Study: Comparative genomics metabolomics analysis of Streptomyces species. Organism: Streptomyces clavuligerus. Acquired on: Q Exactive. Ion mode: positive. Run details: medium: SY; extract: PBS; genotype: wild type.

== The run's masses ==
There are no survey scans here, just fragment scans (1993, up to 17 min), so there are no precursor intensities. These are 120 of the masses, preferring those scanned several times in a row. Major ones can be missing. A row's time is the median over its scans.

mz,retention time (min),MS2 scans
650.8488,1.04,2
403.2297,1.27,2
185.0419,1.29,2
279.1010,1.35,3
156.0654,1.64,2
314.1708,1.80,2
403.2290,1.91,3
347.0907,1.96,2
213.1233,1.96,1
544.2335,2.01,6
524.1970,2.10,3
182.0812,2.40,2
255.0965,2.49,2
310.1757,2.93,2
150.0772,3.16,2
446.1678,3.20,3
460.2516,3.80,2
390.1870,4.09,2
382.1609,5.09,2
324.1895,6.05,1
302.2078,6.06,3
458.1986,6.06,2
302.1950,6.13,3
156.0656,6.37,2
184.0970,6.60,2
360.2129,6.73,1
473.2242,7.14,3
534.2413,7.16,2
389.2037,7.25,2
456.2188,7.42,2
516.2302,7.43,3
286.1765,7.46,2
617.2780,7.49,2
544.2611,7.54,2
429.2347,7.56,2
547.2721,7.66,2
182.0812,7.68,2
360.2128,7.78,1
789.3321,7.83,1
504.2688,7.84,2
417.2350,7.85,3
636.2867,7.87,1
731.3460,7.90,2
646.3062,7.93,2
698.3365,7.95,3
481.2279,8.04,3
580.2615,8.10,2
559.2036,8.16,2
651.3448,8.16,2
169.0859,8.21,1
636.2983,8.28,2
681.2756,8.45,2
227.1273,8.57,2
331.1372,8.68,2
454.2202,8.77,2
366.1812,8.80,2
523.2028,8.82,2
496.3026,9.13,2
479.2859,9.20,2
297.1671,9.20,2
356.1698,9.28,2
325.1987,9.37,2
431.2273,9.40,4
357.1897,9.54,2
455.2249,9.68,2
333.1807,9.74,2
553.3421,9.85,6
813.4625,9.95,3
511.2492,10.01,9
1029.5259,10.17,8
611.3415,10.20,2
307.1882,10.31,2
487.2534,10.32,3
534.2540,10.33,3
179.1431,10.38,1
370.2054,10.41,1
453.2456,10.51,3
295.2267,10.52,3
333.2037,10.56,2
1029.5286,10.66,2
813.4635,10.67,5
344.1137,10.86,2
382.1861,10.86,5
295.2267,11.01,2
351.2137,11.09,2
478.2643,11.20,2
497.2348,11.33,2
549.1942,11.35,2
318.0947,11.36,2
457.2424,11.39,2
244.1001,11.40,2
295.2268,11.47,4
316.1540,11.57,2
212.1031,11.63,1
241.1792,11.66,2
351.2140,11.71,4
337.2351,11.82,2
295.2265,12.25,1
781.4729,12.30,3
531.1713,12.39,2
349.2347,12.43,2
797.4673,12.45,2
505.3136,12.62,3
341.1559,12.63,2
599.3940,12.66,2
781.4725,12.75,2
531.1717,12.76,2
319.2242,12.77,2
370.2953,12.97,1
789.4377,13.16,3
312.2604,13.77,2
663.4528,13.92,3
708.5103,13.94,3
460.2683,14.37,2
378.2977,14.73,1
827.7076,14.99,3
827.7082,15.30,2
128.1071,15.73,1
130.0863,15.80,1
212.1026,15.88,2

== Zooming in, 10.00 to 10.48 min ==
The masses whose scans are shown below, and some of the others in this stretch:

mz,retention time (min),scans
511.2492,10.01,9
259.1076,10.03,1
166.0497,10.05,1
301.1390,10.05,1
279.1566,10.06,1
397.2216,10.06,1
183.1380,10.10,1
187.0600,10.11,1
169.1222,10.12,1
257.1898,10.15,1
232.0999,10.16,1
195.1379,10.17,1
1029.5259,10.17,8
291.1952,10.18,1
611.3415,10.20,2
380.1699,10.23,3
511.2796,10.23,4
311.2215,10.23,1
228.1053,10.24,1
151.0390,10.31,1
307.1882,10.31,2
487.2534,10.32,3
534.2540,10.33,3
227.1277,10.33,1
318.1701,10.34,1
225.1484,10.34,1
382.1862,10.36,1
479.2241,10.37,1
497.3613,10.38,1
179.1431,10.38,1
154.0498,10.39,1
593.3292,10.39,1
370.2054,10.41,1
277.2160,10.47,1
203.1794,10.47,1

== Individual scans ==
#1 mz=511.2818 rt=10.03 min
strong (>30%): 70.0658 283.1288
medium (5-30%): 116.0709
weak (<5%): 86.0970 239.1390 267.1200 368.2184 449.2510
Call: C29H39N2O6+; most likely C29H38N2O6 as [M+H]+. No structure assigned. This scan alone may not settle the call.

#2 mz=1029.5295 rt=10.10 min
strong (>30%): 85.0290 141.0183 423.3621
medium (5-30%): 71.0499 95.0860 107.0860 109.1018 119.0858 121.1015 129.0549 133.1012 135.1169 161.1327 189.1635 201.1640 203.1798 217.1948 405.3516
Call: Peaks explained: 423.3621 C30H47O+, 141.0183 C6H5O4+, 85.0290 C4H5O2+. [M+H]+ of C51H80O21; probably Pisumsaponin I, CC1OC(OC2C(OC3C(OC4CCC5(C)C(CCC6(C)C5CC=C5C7CC(C)(C)CC(OC(=O)CC(=O)O)C7(C)CCC56C)C4(C)CO)OC(C(=O)O)C(O)C3O)OC(CO)C(O)C2O)C(O)C(O)C1O or a near isomer.
Candidates for C51H80O21 [M+H]+, with the chance of each:
  Pisumsaponin I, CC1OC(OC2C(OC3C(OC4CCC5(C)C(CCC6(C)C5CC=C5C7CC(C)(C)CC(OC(=O)CC(=O)O)C7(C)CCC56C)C4(C)CO)OC(C(=O)O)C(O)C3O)OC(CO)C(O)C2O)C(O)C(O)C1O 0.10
  none of these 0.90

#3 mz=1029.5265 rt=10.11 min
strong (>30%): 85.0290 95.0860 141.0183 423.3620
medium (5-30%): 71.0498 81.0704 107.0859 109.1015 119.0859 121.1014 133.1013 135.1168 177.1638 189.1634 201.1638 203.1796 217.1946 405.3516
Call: Fragments: 423.3620 C30H47O+, 95.0860 C7H11+, 85.0290 C4H5O2+. [M+H]+ of C51H80O21; probably Pisumsaponin I, CC1OC(OC2C(OC3C(OC4CCC5(C)C(CCC6(C)C5CC=C5C7CC(C)(C)CC(OC(=O)CC(=O)O)C7(C)CCC56C)C4(C)CO)OC(C(=O)O)C(O)C3O)OC(CO)C(O)C2O)C(O)C(O)C1O or a near isomer.
Candidates for C51H80O21 [M+H]+, with the chance of each:
  Pisumsaponin I, CC1OC(OC2C(OC3C(OC4CCC5(C)C(CCC6(C)C5CC=C5C7CC(C)(C)CC(OC(=O)CC(=O)O)C7(C)CCC56C)C4(C)CO)OC(C(=O)O)C(O)C3O)OC(CO)C(O)C2O)C(O)C(O)C1O 0.08
  3-(4'O-Malonyl)Rha(1-2)Gal(1-2)GluA-Soyasaponenol B( NMR), CC1OC(OC2C(OC3C(OC4CCC5(C)C(CCC6(C)C5CC=C5C7CC(C)(C)CC(O)C7(C)CCC56C)C4(C)CO)OC(C(=O)O)C(O)C3O)OC(CO)C(O)C2O)C(O)C(O)C1OC(=O)CC(=O)O 0.06
  none of these 0.86

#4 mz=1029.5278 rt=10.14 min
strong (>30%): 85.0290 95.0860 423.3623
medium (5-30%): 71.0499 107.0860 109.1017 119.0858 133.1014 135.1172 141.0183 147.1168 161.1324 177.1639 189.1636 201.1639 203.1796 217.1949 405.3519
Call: Fragment formulas: 423.3623 C30H47O+, 141.0183 C6H5O4+, 95.0860 C7H11+, 85.0290 C4H5O2+. [M+H]+ of C51H80O21; probably Pisumsaponin I, CC1OC(OC2C(OC3C(OC4CCC5(C)C(CCC6(C)C5CC=C5C7CC(C)(C)CC(OC(=O)CC(=O)O)C7(C)CCC56C)C4(C)CO)OC(C(=O)O)C(O)C3O)OC(CO)C(O)C2O)C(O)C(O)C1O or a near isomer.
Candidates for C51H80O21 [M+H]+, with the chance of each:
  Pisumsaponin I, CC1OC(OC2C(OC3C(OC4CCC5(C)C(CCC6(C)C5CC=C5C7CC(C)(C)CC(OC(=O)CC(=O)O)C7(C)CCC56C)C4(C)CO)OC(C(=O)O)C(O)C3O)OC(CO)C(O)C2O)C(O)C(O)C1O 0.10
  none of these 0.90

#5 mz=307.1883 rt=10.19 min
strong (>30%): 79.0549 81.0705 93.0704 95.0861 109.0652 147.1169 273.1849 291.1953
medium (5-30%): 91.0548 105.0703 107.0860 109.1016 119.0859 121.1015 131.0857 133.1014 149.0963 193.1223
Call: Small ions: 109.0652 C7H9O+, 95.0861 C7H11+, 93.0704 C7H9+, 81.0705 C6H9+, 79.0549 C6H7+.

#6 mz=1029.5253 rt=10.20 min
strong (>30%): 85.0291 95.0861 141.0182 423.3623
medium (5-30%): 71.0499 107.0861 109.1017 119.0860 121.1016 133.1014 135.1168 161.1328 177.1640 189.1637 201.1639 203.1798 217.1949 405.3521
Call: [M+H]+ of C51H80O21; probably Pisumsaponin I, CC1OC(OC2C(OC3C(OC4CCC5(C)C(CCC6(C)C5CC=C5C7CC(C)(C)CC(OC(=O)CC(=O)O)C7(C)CCC56C)C4(C)CO)OC(C(=O)O)C(O)C3O)OC(CO)C(O)C2O)C(O)C(O)C1O or a near isomer.
Candidates for C51H80O21 [M+H]+, with the chance of each:
  Pisumsaponin I, CC1OC(OC2C(OC3C(OC4CCC5(C)C(CCC6(C)C5CC=C5C7CC(C)(C)CC(OC(=O)CC(=O)O)C7(C)CCC56C)C4(C)CO)OC(C(=O)O)C(O)C3O)OC(CO)C(O)C2O)C(O)C(O)C1O 0.08
  3-(4'O-Malonyl)Rha(1-2)Gal(1-2)GluA-Soyasaponenol B( NMR), CC1OC(OC2C(OC3C(OC4CCC5(C)C(CCC6(C)C5CC=C5C7CC(C)(C)CC(O)C7(C)CCC56C)C4(C)CO)OC(C(=O)O)C(O)C3O)OC(CO)C(O)C2O)C(O)C(O)C1OC(=O)CC(=O)O 0.06
  none of these 0.86

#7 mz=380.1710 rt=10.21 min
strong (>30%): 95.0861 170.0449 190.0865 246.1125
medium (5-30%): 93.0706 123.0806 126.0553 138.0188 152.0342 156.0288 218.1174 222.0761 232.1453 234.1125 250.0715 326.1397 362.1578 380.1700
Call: C19H26NO7+; most likely C19H25NO7 as [M+H]+. No structure assigned.

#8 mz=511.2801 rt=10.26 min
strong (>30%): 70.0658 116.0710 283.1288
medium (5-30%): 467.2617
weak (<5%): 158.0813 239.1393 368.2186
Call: C29H39N2O6+; most likely C29H38N2O6 as [M+H]+. No structure assigned. This scan alone may not settle the call.

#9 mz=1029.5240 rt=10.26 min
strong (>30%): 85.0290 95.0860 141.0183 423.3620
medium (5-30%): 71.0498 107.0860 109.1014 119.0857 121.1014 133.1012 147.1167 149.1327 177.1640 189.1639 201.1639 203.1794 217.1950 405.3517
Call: Peaks explained: 423.3620 C30H47O+, 405.3517 C30H45+, 141.0183 C6H5O4+, 109.1014 C8H13+, 95.0860 C7H11+, 85.0290 C4H5O2+. [M+H]+ of C51H80O21; probably Pisumsaponin I, CC1OC(OC2C(OC3C(OC4CCC5(C)C(CCC6(C)C5CC=C5C7CC(C)(C)CC(OC(=O)CC(=O)O)C7(C)CCC56C)C4(C)CO)OC(C(=O)O)C(O)C3O)OC(CO)C(O)C2O)C(O)C(O)C1O or a near isomer.
Candidates for C51H80O21 [M+H]+, with the chance of each:
  Pisumsaponin I, CC1OC(OC2C(OC3C(OC4CCC5(C)C(CCC6(C)C5CC=C5C7CC(C)(C)CC(OC(=O)CC(=O)O)C7(C)CCC56C)C4(C)CO)OC(C(=O)O)C(O)C3O)OC(CO)C(O)C2O)C(O)C(O)C1O 0.10
  none of these 0.90

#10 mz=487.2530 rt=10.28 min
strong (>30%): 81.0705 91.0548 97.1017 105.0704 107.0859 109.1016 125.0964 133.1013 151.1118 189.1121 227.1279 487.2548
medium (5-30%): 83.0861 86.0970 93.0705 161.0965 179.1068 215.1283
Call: Assigned product ions: 133.1013 C10H13+, 125.0964 C8H13O+, 97.1017 C7H13+. Level 4: C24H38O10 | [M+H]+.

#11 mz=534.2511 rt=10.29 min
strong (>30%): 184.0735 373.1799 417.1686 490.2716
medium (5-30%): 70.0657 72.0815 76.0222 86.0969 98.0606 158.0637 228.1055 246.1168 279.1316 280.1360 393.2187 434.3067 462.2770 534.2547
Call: Small ions: 98.0606 C5H8NO+, 86.0969 C5H12N+, 70.0657 C4H8N+.

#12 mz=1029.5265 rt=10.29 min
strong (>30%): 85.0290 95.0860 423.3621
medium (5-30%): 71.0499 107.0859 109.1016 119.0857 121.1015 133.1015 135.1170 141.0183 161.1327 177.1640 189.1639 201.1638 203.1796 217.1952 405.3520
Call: Fragment formulas: 423.3621 C30H47O+, 109.1016 C8H13+, 95.0860 C7H11+, 85.0290 C4H5O2+. [M+H]+ of C51H80O21; probably Pisumsaponin I, CC1OC(OC2C(OC3C(OC4CCC5(C)C(CCC6(C)C5CC=C5C7CC(C)(C)CC(OC(=O)CC(=O)O)C7(C)CCC56C)C4(C)CO)OC(C(=O)O)C(O)C3O)OC(CO)C(O)C2O)C(O)C(O)C1O or a near isomer.
Candidates for C51H80O21 [M+H]+, with the chance of each:
  Pisumsaponin I, CC1OC(OC2C(OC3C(OC4CCC5(C)C(CCC6(C)C5CC=C5C7CC(C)(C)CC(OC(=O)CC(=O)O)C7(C)CCC56C)C4(C)CO)OC(C(=O)O)C(O)C3O)OC(CO)C(O)C2O)C(O)C(O)C1O 0.08
  3-(4'O-Malonyl)Rha(1-2)Gal(1-2)GluA-Soyasaponenol B( NMR), CC1OC(OC2C(OC3C(OC4CCC5(C)C(CCC6(C)C5CC=C5C7CC(C)(C)CC(O)C7(C)CCC56C)C4(C)CO)OC(C(=O)O)C(O)C3O)OC(CO)C(O)C2O)C(O)C(O)C1OC(=O)CC(=O)O 0.06
  none of these 0.86

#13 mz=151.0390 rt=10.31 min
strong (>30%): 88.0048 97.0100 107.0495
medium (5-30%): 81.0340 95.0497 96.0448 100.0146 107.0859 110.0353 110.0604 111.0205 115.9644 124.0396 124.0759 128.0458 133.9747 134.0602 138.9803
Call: Tentative composition C8H7O3+. Another ion of the same compound would help confirm this. Much of the strong signal is not assigned to this ion.

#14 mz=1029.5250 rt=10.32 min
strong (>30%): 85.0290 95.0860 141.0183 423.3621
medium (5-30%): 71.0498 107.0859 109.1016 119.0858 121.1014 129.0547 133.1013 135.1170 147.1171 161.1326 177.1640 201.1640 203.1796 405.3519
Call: [M+H]+ of C51H80O21; probably Pisumsaponin I, CC1OC(OC2C(OC3C(OC4CCC5(C)C(CCC6(C)C5CC=C5C7CC(C)(C)CC(OC(=O)CC(=O)O)C7(C)CCC56C)C4(C)CO)OC(C(=O)O)C(O)C3O)OC(CO)C(O)C2O)C(O)C(O)C1O or a near isomer.
Candidates for C51H80O21 [M+H]+, with the chance of each:
  Pisumsaponin I, CC1OC(OC2C(OC3C(OC4CCC5(C)C(CCC6(C)C5CC=C5C7CC(C)(C)CC(OC(=O)CC(=O)O)C7(C)CCC56C)C4(C)CO)OC(C(=O)O)C(O)C3O)OC(CO)C(O)C2O)C(O)C(O)C1O 0.08
  3-(4'O-Malonyl)Rha(1-2)Gal(1-2)GluA-Soyasaponenol B( NMR), CC1OC(OC2C(OC3C(OC4CCC5(C)C(CCC6(C)C5CC=C5C7CC(C)(C)CC(O)C7(C)CCC56C)C4(C)CO)OC(C(=O)O)C(O)C3O)OC(CO)C(O)C2O)C(O)C(O)C1OC(=O)CC(=O)O 0.06
  none of these 0.86

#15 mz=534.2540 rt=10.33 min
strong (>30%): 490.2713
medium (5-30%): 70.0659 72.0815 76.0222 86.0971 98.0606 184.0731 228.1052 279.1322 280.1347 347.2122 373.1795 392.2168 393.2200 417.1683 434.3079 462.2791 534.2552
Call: Small ions: 98.0606 C5H8NO+.

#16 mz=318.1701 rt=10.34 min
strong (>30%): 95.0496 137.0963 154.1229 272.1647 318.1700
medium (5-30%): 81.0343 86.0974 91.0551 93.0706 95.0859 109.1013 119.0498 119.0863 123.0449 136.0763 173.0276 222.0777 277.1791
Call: Fragments: 272.1647 C17H22NO2+, 154.1229 C9H16NO+, 95.0496 C6H7O+. Ion formula C18H24NO4+; adduct and structure open.

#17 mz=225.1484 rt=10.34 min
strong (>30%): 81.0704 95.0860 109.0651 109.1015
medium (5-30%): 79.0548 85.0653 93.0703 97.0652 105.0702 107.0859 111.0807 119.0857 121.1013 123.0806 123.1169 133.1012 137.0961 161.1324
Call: Fragment formulas: 109.0651 C7H9O+, 95.0860 C7H11+. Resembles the [M+H-H2O]+ spectrum of Dodecanedioic acid (O=C(O)CCCCCCCCCCC(=O)O, m/z 213.1485); the precursor differs by +C. Ion formula C13H21O3+. The link is tentative.

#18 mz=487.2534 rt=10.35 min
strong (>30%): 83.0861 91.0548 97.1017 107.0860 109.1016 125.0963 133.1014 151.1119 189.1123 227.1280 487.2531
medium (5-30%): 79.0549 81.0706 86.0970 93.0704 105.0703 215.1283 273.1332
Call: Level 4: C24H39O10+.

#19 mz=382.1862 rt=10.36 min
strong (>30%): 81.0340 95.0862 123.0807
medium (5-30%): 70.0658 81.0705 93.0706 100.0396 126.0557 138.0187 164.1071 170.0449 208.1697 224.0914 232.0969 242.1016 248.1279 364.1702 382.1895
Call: C19H28NO7+; most likely C19H27NO7 as [M+H]+. No structure assigned.

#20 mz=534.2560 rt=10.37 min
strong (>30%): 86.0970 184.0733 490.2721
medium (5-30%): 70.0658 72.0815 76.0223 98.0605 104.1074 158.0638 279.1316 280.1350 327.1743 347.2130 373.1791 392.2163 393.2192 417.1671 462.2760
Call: Small ions: 104.1074 C5H14NO+, 98.0605 C5H8NO+, 86.0970 C5H12N+. Possible markers: 104.1074 (choline).

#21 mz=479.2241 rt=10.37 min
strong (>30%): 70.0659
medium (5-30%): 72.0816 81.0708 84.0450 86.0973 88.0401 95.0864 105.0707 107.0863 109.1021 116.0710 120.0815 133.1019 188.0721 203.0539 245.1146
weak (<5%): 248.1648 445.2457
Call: Small ions: 133.1019 C10H13+, 120.0815 C8H10N+, 116.0710 C5H10NO2+, 84.0450 C4H6NO+.

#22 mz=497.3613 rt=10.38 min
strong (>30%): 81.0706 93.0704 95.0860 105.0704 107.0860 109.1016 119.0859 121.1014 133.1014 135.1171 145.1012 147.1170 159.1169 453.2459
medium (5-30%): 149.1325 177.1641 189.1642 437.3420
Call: Precursor loses C2H4O2 to 437.3420. Small ions: 133.1014 C10H13+, 119.0859 C9H11+, 109.1016 C8H13+, 107.0860 C8H11+, 95.0860 C7H11+.

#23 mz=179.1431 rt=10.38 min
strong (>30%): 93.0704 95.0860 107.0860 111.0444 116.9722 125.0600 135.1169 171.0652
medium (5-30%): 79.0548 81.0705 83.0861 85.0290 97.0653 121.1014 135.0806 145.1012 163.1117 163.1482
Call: Ion formula C12H19O+; adduct and structure open.

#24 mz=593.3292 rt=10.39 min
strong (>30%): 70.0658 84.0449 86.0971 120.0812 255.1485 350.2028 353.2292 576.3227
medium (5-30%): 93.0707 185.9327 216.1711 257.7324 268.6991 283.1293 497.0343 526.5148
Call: Small ions: 120.0812 C8H10N+, 86.0971 C5H12N+, 84.0449 C4H6NO+. Possible markers: 120.0812 (phenylalanine immonium), 86.0971 (leucine or isoleucine immonium), 84.0449 (glutamate or glutamine fragment).

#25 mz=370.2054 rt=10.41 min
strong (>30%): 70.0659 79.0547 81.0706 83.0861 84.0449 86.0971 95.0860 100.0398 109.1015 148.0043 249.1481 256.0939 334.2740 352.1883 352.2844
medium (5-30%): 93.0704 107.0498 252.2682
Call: Small ions: 109.1015 C8H13+, 100.0398 C4H6NO2+, 95.0860 C7H11+, 86.0971 C5H12N+, 83.0861 C6H11+. Possible markers: 86.0971 (leucine or isoleucine immonium).

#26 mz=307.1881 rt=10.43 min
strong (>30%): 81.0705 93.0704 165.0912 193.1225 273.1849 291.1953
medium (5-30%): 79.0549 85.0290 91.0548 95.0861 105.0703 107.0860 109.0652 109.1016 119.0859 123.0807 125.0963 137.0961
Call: Small ions: 137.0961 C9H13O+, 123.0807 C8H11O+, 95.0861 C7H11+, 93.0704 C7H9+, 81.0705 C6H9+.

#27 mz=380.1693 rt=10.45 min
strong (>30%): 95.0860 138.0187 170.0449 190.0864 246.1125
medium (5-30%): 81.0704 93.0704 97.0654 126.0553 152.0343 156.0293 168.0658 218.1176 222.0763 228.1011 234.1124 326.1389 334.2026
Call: C19H26NO7+; most likely C19H25NO7 as [M+H]+. No structure assigned.

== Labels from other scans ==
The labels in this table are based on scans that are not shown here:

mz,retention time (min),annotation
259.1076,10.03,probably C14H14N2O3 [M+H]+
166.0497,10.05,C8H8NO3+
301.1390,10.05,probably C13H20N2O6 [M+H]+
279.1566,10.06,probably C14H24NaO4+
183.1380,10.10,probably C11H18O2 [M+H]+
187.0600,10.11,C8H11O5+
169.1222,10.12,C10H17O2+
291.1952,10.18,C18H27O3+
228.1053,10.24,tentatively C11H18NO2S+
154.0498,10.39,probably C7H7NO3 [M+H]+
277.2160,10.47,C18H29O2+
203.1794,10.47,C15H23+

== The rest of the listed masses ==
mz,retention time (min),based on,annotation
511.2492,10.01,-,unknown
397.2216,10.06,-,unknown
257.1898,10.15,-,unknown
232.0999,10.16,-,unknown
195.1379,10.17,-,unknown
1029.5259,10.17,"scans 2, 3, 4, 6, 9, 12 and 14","likely Pisumsaponin I or an isomer, C51H80O21 [M+H]+"
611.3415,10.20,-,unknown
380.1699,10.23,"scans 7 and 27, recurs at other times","probably C19H25NO7 [M+H]+ (perhaps background, or a peak's tail)"
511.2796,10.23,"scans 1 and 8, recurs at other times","probably C29H38N2O6 [M+H]+ (perhaps background, or a peak's tail)"
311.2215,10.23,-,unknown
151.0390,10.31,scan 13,tentatively C8H7O3+ (the spectrum may be mixed)
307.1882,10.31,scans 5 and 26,unknown
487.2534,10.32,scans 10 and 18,probably C24H38O10 [M+H]+
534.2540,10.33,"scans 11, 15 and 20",unknown
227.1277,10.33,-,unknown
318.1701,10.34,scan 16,C18H24NO4+
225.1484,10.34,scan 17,C13H21O3+
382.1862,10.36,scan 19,probably C19H27NO7 [M+H]+
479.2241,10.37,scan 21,unknown
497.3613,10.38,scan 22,unknown
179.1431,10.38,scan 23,C12H19O+
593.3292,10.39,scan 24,unknown
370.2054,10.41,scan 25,unknown